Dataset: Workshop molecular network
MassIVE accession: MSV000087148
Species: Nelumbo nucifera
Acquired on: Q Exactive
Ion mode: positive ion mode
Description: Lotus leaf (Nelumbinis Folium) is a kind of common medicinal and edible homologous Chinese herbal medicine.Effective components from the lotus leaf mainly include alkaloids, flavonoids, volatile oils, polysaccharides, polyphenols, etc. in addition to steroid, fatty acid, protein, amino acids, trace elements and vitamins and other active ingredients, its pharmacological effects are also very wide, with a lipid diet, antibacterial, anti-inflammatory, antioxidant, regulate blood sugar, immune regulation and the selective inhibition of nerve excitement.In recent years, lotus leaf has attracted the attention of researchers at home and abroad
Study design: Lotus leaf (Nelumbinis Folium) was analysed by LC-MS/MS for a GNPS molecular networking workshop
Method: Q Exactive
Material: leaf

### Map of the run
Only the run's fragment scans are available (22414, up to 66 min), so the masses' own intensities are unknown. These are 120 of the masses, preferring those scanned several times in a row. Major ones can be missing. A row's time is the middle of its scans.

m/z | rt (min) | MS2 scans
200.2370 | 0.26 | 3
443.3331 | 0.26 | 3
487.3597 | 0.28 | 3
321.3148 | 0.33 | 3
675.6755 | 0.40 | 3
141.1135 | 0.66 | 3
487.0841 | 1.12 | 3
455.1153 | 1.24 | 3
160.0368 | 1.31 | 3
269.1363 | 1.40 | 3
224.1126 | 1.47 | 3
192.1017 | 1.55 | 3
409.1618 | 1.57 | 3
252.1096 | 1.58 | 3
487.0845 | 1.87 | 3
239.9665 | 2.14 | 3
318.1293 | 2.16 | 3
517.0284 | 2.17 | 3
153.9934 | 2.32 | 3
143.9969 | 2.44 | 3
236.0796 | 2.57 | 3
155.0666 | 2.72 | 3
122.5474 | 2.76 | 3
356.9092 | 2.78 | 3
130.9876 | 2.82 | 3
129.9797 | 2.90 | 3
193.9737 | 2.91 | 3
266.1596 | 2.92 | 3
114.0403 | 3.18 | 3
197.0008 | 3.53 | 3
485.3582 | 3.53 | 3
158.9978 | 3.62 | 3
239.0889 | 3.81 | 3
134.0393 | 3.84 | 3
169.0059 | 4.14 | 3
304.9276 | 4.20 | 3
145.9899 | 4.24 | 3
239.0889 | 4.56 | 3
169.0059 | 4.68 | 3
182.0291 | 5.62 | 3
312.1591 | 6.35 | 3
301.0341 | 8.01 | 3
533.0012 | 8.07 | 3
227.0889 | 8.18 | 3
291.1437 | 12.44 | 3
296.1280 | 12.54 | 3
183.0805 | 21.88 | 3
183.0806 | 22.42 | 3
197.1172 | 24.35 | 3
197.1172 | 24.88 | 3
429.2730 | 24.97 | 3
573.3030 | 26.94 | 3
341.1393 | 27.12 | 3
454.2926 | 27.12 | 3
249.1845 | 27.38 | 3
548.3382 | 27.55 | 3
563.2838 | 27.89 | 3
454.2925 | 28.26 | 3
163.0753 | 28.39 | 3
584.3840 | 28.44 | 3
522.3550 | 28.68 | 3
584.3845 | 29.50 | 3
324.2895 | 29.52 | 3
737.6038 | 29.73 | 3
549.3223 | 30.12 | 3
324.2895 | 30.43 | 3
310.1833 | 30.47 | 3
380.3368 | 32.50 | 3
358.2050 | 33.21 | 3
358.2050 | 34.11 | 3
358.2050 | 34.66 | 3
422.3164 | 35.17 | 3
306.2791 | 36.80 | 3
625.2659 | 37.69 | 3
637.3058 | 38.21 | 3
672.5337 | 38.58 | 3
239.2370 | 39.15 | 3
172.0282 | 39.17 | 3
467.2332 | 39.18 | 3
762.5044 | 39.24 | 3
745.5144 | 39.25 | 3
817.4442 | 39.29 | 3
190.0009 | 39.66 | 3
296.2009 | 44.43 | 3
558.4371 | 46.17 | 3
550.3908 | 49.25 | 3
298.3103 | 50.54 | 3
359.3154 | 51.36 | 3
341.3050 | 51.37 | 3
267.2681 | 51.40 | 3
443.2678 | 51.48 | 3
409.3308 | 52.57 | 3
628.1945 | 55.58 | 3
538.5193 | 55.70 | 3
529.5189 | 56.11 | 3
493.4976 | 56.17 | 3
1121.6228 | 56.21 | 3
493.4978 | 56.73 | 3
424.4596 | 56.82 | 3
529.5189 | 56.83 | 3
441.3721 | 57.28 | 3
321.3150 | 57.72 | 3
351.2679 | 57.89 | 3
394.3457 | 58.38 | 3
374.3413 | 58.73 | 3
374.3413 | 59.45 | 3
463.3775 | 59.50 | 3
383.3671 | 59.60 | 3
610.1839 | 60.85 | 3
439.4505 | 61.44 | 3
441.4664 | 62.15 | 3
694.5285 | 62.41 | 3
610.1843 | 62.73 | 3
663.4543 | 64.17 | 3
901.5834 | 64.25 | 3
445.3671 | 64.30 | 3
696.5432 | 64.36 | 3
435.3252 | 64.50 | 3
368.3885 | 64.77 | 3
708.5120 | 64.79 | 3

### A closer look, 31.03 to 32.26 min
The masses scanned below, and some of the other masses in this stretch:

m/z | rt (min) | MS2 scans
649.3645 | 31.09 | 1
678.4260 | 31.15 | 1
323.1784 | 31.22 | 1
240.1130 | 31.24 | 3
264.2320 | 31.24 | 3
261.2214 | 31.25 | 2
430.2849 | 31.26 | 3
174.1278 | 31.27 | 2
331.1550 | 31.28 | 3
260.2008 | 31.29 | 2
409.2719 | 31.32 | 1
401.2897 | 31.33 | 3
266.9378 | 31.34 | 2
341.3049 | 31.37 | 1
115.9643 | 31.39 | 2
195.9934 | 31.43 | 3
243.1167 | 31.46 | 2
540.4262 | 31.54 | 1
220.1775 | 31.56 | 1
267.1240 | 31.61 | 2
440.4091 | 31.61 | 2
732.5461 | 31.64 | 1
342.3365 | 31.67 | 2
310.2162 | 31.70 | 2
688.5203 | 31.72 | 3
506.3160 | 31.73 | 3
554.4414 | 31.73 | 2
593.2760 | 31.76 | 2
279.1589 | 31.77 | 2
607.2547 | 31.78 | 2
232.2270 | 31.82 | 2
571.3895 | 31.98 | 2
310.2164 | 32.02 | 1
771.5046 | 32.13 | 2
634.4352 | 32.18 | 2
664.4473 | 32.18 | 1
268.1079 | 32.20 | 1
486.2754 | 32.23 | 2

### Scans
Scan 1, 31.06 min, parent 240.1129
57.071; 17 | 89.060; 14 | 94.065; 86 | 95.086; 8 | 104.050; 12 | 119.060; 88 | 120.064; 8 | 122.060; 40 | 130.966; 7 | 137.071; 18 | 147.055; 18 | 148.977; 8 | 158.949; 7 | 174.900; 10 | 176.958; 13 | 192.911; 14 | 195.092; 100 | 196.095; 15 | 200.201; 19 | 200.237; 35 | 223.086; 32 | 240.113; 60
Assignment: Likely formula C14H13N3O ([M+H]+, ion C14H14N3O+).
Fragment ions:
240.113 C14H14N3O+ (precursor)
223.086 C14H11N2O+ (NH3 lost)
195.092 C13H11N2+ (CH3NO lost)
147.055 C8H7N2O+ (C6H7N lost)
137.071 C7H9N2O+
122.060 C7H8NO+
119.060 C7H7N2+
104.050 C7H6N+
94.065 C6H8N+
57.071 C4H9+

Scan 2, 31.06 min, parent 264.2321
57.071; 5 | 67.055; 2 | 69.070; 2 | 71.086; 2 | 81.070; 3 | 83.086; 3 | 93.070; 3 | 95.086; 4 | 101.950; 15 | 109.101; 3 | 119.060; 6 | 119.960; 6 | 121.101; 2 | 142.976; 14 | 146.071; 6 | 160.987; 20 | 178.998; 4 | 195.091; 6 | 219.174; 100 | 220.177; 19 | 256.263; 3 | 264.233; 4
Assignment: The ion is C17H30NO+. Class: Benzene and substituted derivatives.
Fragment ions:
264.233 C17H30NO+ (precursor)
219.174 C15H23O+ (C2H7N lost)
95.086 C7H11+
57.071 C4H9+

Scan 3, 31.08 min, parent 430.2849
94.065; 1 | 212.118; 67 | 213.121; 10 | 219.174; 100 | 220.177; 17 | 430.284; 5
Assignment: Best ion formula, uncertain: C28H36N3O+.
Candidates for C28H35N3O [M+H]+, with the chance of each:
CC(C)(C)c1cc(CNC(=Nc2ccccc2)Nc2ccccc2)cc(C(C)(C)C)c1O (in silico), p=13%
not listed, p=87%
Fragment ions:
430.284 C28H36N3O+ (precursor)
219.174 C15H23O+
212.118 C13H14N3+

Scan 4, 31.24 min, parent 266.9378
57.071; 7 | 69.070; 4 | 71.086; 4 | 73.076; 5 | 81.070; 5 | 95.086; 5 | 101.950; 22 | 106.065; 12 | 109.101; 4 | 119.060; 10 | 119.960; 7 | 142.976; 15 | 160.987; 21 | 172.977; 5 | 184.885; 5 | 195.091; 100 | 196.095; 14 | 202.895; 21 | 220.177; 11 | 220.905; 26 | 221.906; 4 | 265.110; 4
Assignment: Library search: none. No formula scored well.

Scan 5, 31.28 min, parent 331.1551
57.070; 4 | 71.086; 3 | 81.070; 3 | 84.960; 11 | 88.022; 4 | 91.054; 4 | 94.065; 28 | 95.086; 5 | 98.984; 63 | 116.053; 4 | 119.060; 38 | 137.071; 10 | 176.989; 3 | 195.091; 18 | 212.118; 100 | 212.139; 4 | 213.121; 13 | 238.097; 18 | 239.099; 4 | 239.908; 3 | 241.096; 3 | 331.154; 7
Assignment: Best ion formula, uncertain: C20H19N4O+. Class: Benzene and substituted derivatives.
Candidates for C20H18N4O [M+H]+, with the chance of each:
1-(N,N'-diphenylcarbamimidoyl)-3-phenylurea, O=C(NC(=Nc1ccccc1)Nc1ccccc1)Nc1ccccc1, p=34%
not listed, p=66%
Fragment ions:
331.154 C20H19N4O+ (precursor)
238.097 C14H12N3O+ (C6H7N lost)
212.118 C13H14N3+
195.091 C13H11N2+
137.071 C7H9N2O+
119.060 C7H7N2+
95.086 C7H11+
94.065 C6H8N+
91.054 C7H7+

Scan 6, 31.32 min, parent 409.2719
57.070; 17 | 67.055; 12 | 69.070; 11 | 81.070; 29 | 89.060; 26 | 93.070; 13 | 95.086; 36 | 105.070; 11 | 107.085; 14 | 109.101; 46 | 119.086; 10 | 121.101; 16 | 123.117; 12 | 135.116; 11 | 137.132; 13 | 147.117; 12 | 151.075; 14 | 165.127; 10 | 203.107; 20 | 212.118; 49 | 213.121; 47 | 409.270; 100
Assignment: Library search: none. No formula scored well. Small ions: 165.127 C11H17O+, 147.117 C11H15+, 137.132 C10H17+, 123.117 C9H15+, 121.101 C9H13+, 119.086 C9H11+, 109.101 C8H13+, 107.085 C8H11+, 105.070 C8H9+, 95.086 C7H11+, 93.070 C7H9+, 89.060 C4H9O2+, 81.070 C6H9+, 69.070 C5H9+, 67.055 C5H7+, 57.070 C4H9+.

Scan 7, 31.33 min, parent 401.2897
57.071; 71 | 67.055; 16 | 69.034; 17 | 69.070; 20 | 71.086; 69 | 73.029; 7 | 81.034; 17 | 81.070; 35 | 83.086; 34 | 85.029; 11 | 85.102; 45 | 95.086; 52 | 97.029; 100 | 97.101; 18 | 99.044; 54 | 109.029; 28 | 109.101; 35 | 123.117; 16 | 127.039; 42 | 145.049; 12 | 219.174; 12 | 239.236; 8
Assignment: The ion is C22H41O6+.
Fragment ions:
219.174 C15H23O+
145.049 C6H9O4+
127.039 C6H7O3+
123.117 C9H15+
109.101 C8H13+
109.029 C6H5O2+
99.044 C5H7O2+
97.101 C7H13+
97.029 C5H5O2+
95.086 C7H11+
85.102 C6H13+
85.029 C4H5O2+
83.086 C6H11+
81.070 C6H9+
81.034 C5H5O+
73.029 C3H5O2+
71.086 C5H11+
69.070 C5H9+
69.034 C4H5O+
67.055 C5H7+
57.071 C4H9+

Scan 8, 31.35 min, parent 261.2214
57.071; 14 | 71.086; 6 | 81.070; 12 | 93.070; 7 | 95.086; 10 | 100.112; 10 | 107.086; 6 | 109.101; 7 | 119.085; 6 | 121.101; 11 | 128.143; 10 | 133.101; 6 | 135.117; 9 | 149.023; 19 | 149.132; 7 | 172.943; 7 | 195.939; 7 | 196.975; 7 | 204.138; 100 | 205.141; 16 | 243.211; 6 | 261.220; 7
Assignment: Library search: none. No formula scored well. Small ions: 135.117 C10H15+, 133.101 C10H13+, 121.101 C9H13+, 119.085 C9H11+, 109.101 C8H13+, 107.086 C8H11+, 95.086 C7H11+, 93.070 C7H9+, 81.070 C6H9+, 71.086 C5H11+.

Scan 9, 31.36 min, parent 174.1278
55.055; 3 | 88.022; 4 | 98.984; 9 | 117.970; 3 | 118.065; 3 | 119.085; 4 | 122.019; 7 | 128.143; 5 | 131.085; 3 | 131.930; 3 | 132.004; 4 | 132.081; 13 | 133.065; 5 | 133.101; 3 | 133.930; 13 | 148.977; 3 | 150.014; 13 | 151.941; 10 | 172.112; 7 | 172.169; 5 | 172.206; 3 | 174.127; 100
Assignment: Best ion formula, uncertain: C12H16N+. The call may need more than this one scan.

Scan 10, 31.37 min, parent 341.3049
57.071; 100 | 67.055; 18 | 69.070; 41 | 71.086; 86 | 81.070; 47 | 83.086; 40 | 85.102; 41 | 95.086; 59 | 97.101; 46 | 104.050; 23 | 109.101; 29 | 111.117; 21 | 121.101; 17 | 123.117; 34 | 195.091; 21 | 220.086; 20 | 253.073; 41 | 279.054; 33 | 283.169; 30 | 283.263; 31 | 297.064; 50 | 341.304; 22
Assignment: Probably MG 18:0, C21H42O4, as [M+H-H2O]+.
Fragment ions:
341.304 C21H41O3+ (precursor)
283.263 C18H35O2+ (C3H6O lost)
123.117 C9H15+
121.101 C9H13+
111.117 C8H15+
109.101 C8H13+
97.101 C7H13+
95.086 C7H11+
85.102 C6H13+
83.086 C6H11+
81.070 C6H9+
71.086 C5H11+
69.070 C5H9+
67.055 C5H7+
57.071 C4H9+

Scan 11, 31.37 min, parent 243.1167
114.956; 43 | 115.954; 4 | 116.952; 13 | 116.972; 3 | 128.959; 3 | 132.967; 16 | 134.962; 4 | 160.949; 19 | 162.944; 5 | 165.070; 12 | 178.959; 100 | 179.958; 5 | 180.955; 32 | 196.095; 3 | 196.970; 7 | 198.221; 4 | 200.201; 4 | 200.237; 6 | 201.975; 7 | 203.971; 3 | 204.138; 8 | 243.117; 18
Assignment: The ion is C19H15+. This scan alone may not settle the call. Much of the strong signal is not assigned to this ion.

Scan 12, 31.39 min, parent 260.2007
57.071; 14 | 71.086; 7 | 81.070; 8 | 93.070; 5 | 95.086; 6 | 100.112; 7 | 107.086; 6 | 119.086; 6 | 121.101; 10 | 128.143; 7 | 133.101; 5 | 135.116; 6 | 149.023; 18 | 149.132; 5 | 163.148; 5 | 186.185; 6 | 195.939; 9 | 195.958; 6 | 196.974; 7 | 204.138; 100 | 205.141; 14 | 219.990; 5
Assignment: Likely formula C17H25NO ([M+H]+, ion C17H26NO+).
Fragment ions:
204.138 C13H18NO+ (C4H8 lost)
163.148 C12H19+ (C5H7NO lost)
149.132 C11H17+
135.116 C10H15+
133.101 C10H13+
128.143 C8H18N+
121.101 C9H13+
119.086 C9H11+
107.086 C8H11+
100.112 C6H14N+
95.086 C7H11+
93.070 C7H9+
81.070 C6H9+
71.086 C5H11+
57.071 C4H9+

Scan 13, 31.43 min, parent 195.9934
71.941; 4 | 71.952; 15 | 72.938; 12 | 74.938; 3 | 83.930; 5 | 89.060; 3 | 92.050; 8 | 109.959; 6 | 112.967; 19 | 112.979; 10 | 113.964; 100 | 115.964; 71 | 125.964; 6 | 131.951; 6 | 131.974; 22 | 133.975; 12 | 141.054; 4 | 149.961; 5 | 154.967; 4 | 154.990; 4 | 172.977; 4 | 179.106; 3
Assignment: Likely inorganic or metal-containing ion.

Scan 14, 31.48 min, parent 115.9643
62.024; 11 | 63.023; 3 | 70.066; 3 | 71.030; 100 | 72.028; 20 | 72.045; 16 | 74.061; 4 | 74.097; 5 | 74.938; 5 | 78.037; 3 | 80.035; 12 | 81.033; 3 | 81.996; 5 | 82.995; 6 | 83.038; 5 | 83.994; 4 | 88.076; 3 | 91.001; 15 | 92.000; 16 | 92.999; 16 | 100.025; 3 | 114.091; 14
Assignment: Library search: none. No formula scored well.

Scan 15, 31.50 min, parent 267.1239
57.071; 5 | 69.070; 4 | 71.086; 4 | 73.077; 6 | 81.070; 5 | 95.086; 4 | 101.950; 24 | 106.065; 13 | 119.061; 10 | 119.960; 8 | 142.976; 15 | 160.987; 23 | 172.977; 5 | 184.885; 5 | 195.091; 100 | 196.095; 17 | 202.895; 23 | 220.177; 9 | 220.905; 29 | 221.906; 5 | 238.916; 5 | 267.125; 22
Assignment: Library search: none. Candidate ion formulas, none certain: C15H15N4O+, score 0.18. Small ions: 119.061 C7H7N2+, 106.065 C7H8N+, 81.070 C6H9+.

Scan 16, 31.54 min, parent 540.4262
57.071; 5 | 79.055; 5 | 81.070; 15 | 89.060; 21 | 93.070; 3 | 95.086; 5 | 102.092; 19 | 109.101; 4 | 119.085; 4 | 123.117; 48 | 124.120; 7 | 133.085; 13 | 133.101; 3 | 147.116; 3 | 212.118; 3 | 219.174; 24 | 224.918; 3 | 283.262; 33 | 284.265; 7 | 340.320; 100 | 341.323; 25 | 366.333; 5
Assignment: Likely formula C31H57NO6 ([M+H]+, ion C31H58NO6+). Class: Fatty Acyls.
Candidates for C31H57NO6 [M+H]+, with the chance of each:
CCCCCCCCCCCCCCCC(=O)OCCN1C(C)(C)CC(OC(=O)CCC(=O)O)CC1(C)C (in silico), p=23%
not listed, p=77%
Fragment ions:
340.320 C21H42NO2+
219.174 C15H23O+
123.117 C9H15+
119.085 C9H11+
102.092 C5H12NO+
95.086 C7H11+
81.070 C6H9+
79.055 C6H7+
57.071 C4H9+

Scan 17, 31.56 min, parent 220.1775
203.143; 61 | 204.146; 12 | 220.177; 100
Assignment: Best ion formula, uncertain: C15H23O+. The selected precursor is its M+1 isotope peak.

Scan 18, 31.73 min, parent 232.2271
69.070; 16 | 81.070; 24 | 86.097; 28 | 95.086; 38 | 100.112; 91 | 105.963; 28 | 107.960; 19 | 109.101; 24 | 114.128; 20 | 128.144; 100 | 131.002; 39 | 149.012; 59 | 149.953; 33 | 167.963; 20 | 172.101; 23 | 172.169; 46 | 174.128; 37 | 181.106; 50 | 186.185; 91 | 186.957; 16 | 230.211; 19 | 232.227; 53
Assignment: The ion is C13H30NO2+.
Fragment ions:
232.227 C13H30NO2+ (precursor)
186.185 C11H24NO+ (C2H6O lost)
172.169 C10H22NO+ (C3H8O lost)
109.101 C8H13+
95.086 C7H11+
81.070 C6H9+
69.070 C5H9+

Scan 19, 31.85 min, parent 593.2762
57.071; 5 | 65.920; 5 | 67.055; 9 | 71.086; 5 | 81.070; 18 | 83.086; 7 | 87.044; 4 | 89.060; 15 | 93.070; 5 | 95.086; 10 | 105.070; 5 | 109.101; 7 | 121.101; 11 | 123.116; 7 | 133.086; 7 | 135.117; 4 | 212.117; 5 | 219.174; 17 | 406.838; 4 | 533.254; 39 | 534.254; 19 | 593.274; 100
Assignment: Best ion formula, uncertain: C35H37N4O5+. This scan alone may not settle the call.
Fragment ions:
593.274 C35H37N4O5+ (precursor)
533.254 C33H33N4O3+ (C2H4O2 lost)
219.174 C15H23O+
135.117 C10H15+
123.116 C9H15+
121.101 C9H13+
109.101 C8H13+
105.070 C8H9+
95.086 C7H11+
93.070 C7H9+
87.044 C4H7O2+
83.086 C6H11+
81.070 C6H9+
71.086 C5H11+
67.055 C5H7+
57.071 C4H9+

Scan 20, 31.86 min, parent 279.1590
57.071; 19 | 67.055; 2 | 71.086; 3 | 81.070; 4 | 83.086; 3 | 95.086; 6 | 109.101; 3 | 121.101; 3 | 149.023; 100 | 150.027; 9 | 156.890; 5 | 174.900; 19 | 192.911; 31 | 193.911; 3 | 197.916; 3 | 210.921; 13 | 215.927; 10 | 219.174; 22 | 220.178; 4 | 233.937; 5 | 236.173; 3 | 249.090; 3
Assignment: Likely formula C16H22O4 ([M+H]+, ion C16H23O4+). Class: Benzene and substituted derivatives.
Candidates for C16H22O4 [M+H]+, with the chance of each:
Dibutyl phthalate, CCCCOC(=O)c1ccccc1C(=O)OCCCC, p=15%
Diisobutyl phthalate, CC(C)COC(=O)c1ccccc1C(=O)OCC(C)C, p=5%
not listed, p=80%
Fragment ions:
149.023 C8H5O3+
95.086 C7H11+
81.070 C6H9+
57.071 C4H9+

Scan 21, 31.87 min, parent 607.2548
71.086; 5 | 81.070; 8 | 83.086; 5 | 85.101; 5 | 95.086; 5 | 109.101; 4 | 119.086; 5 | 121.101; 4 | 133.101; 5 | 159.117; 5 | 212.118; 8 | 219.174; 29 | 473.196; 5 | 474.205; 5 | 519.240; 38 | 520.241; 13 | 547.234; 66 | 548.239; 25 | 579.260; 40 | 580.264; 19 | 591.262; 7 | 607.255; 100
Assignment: Best ion formula, uncertain: C35H35N4O6+.
Fragment ions:
607.255 C35H35N4O6+ (precursor)
579.260 C34H35N4O5+ (CO lost)
547.234 C33H31N4O4+ (C2H4O2 lost)
519.240 C32H31N4O3+ (C3H4O3 lost)
473.196 C29H29O6+
219.174 C15H23O+
212.118 C13H14N3+
159.117 C12H15+
133.101 C10H13+
121.101 C9H13+
119.086 C9H11+
109.101 C8H13+
95.086 C7H11+
85.101 C6H13+
83.086 C6H11+
81.070 C6H9+
71.086 C5H11+

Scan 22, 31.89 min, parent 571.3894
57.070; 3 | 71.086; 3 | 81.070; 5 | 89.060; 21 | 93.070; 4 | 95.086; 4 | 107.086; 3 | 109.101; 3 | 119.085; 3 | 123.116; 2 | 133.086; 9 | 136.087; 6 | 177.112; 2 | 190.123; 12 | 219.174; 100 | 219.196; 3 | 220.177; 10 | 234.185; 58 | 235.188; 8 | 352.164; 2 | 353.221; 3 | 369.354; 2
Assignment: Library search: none. No formula scored well. Small ions: 133.086 C6H13O3+, 89.060 C4H9O2+.

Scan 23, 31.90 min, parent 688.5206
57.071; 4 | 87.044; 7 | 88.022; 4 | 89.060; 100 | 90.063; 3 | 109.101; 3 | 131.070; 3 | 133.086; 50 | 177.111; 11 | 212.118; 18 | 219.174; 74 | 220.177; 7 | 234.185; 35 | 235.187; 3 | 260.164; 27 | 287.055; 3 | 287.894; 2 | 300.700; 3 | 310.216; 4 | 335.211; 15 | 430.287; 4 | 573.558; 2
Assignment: Best ion formula, uncertain: C34H74NO12+.
Fragment ions:
260.164 C16H22NO2+
234.185 C15H24NO+
219.174 C15H23O+
177.111 C8H17O4+
133.086 C6H13O3+
89.060 C4H9O2+
87.044 C4H7O2+

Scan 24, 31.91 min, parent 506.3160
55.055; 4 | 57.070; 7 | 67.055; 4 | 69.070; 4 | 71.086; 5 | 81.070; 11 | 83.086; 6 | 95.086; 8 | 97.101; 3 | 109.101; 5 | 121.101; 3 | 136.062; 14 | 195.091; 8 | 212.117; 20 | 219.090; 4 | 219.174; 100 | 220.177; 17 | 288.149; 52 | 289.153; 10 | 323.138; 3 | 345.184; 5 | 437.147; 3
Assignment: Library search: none. No formula scored well. Small ions: 136.062 C5H6N5+, 95.086 C7H11+, 83.086 C6H11+, 81.070 C6H9+, 71.086 C5H11+.

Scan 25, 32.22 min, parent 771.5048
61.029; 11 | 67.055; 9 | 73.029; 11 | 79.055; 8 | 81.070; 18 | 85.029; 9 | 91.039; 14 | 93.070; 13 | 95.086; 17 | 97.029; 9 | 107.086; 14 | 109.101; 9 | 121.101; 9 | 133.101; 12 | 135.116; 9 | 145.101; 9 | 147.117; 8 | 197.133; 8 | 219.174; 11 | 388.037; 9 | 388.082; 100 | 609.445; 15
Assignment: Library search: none. No formula scored well. Small ions: 147.117 C11H15+, 133.101 C10H13+, 121.101 C9H13+, 109.101 C8H13+, 107.086 C8H11+, 97.029 C5H5O2+, 95.086 C7H11+, 93.070 C7H9+, 91.039 C3H7O3+, 85.029 C4H5O2+, 81.070 C6H9+, 79.055 C6H7+, 73.029 C3H5O2+, 61.029 C2H5O2+.

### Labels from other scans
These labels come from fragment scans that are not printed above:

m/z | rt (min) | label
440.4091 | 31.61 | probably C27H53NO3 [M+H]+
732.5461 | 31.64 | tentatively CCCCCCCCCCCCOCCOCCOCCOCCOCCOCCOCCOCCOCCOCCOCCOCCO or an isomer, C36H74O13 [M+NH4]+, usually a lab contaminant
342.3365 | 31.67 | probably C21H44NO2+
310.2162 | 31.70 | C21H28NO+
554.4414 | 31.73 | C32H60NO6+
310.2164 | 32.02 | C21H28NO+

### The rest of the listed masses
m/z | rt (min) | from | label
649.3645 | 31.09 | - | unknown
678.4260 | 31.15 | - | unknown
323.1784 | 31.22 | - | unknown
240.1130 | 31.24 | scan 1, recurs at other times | probably C14H13N3O [M+H]+ (perhaps background, or a peak's tail)
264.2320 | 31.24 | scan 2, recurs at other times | C17H30NO+ (perhaps background, or a peak's tail)
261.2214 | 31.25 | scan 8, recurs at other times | unknown (perhaps background, or a peak's tail)
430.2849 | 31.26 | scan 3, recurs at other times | tentatively C28H36N3O+ (perhaps background, or a peak's tail)
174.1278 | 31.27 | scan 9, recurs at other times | tentatively C12H16N+ (perhaps background, or a peak's tail)
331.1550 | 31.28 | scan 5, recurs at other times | tentatively C20H19N4O+ (perhaps background, or a peak's tail)
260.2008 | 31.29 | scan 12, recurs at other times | probably C17H25NO [M+H]+ (perhaps background, or a peak's tail)
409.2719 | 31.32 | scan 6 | unknown
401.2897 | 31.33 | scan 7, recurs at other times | C22H41O6+ (perhaps background, or a peak's tail)
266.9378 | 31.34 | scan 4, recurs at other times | unknown (perhaps background, or a peak's tail)
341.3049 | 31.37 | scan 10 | likely MG 18:0, C21H42O4 [M+H-H2O]+
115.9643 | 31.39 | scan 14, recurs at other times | unknown (perhaps background, or a peak's tail)
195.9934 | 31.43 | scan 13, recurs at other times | probably an inorganic or metal-containing ion (perhaps background, or a peak's tail)
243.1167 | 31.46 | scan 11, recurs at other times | probably C19H15+ (the spectrum may be mixed) (perhaps background, or a peak's tail)
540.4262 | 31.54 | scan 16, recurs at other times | probably C31H57NO6 [M+H]+ (perhaps background, or a peak's tail)
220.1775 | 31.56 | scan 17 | perhaps an isotope peak of C15H23O+
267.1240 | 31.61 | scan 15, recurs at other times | unknown (perhaps background, or a peak's tail)
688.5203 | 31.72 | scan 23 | tentatively C34H74NO12+
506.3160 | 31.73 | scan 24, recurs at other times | unknown (perhaps background, or a peak's tail)
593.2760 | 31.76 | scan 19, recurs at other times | tentatively C35H37N4O5+ (perhaps background, or a peak's tail)
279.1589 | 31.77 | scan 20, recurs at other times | probably C16H22O4 [M+H]+ (perhaps background, or a peak's tail)
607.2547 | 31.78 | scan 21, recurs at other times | tentatively C35H35N4O6+ (perhaps background, or a peak's tail)
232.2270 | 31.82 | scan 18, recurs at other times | C13H30NO2+ (perhaps background, or a peak's tail)
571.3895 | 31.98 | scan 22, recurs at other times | unknown (perhaps background, or a peak's tail)
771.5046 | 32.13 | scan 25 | unknown
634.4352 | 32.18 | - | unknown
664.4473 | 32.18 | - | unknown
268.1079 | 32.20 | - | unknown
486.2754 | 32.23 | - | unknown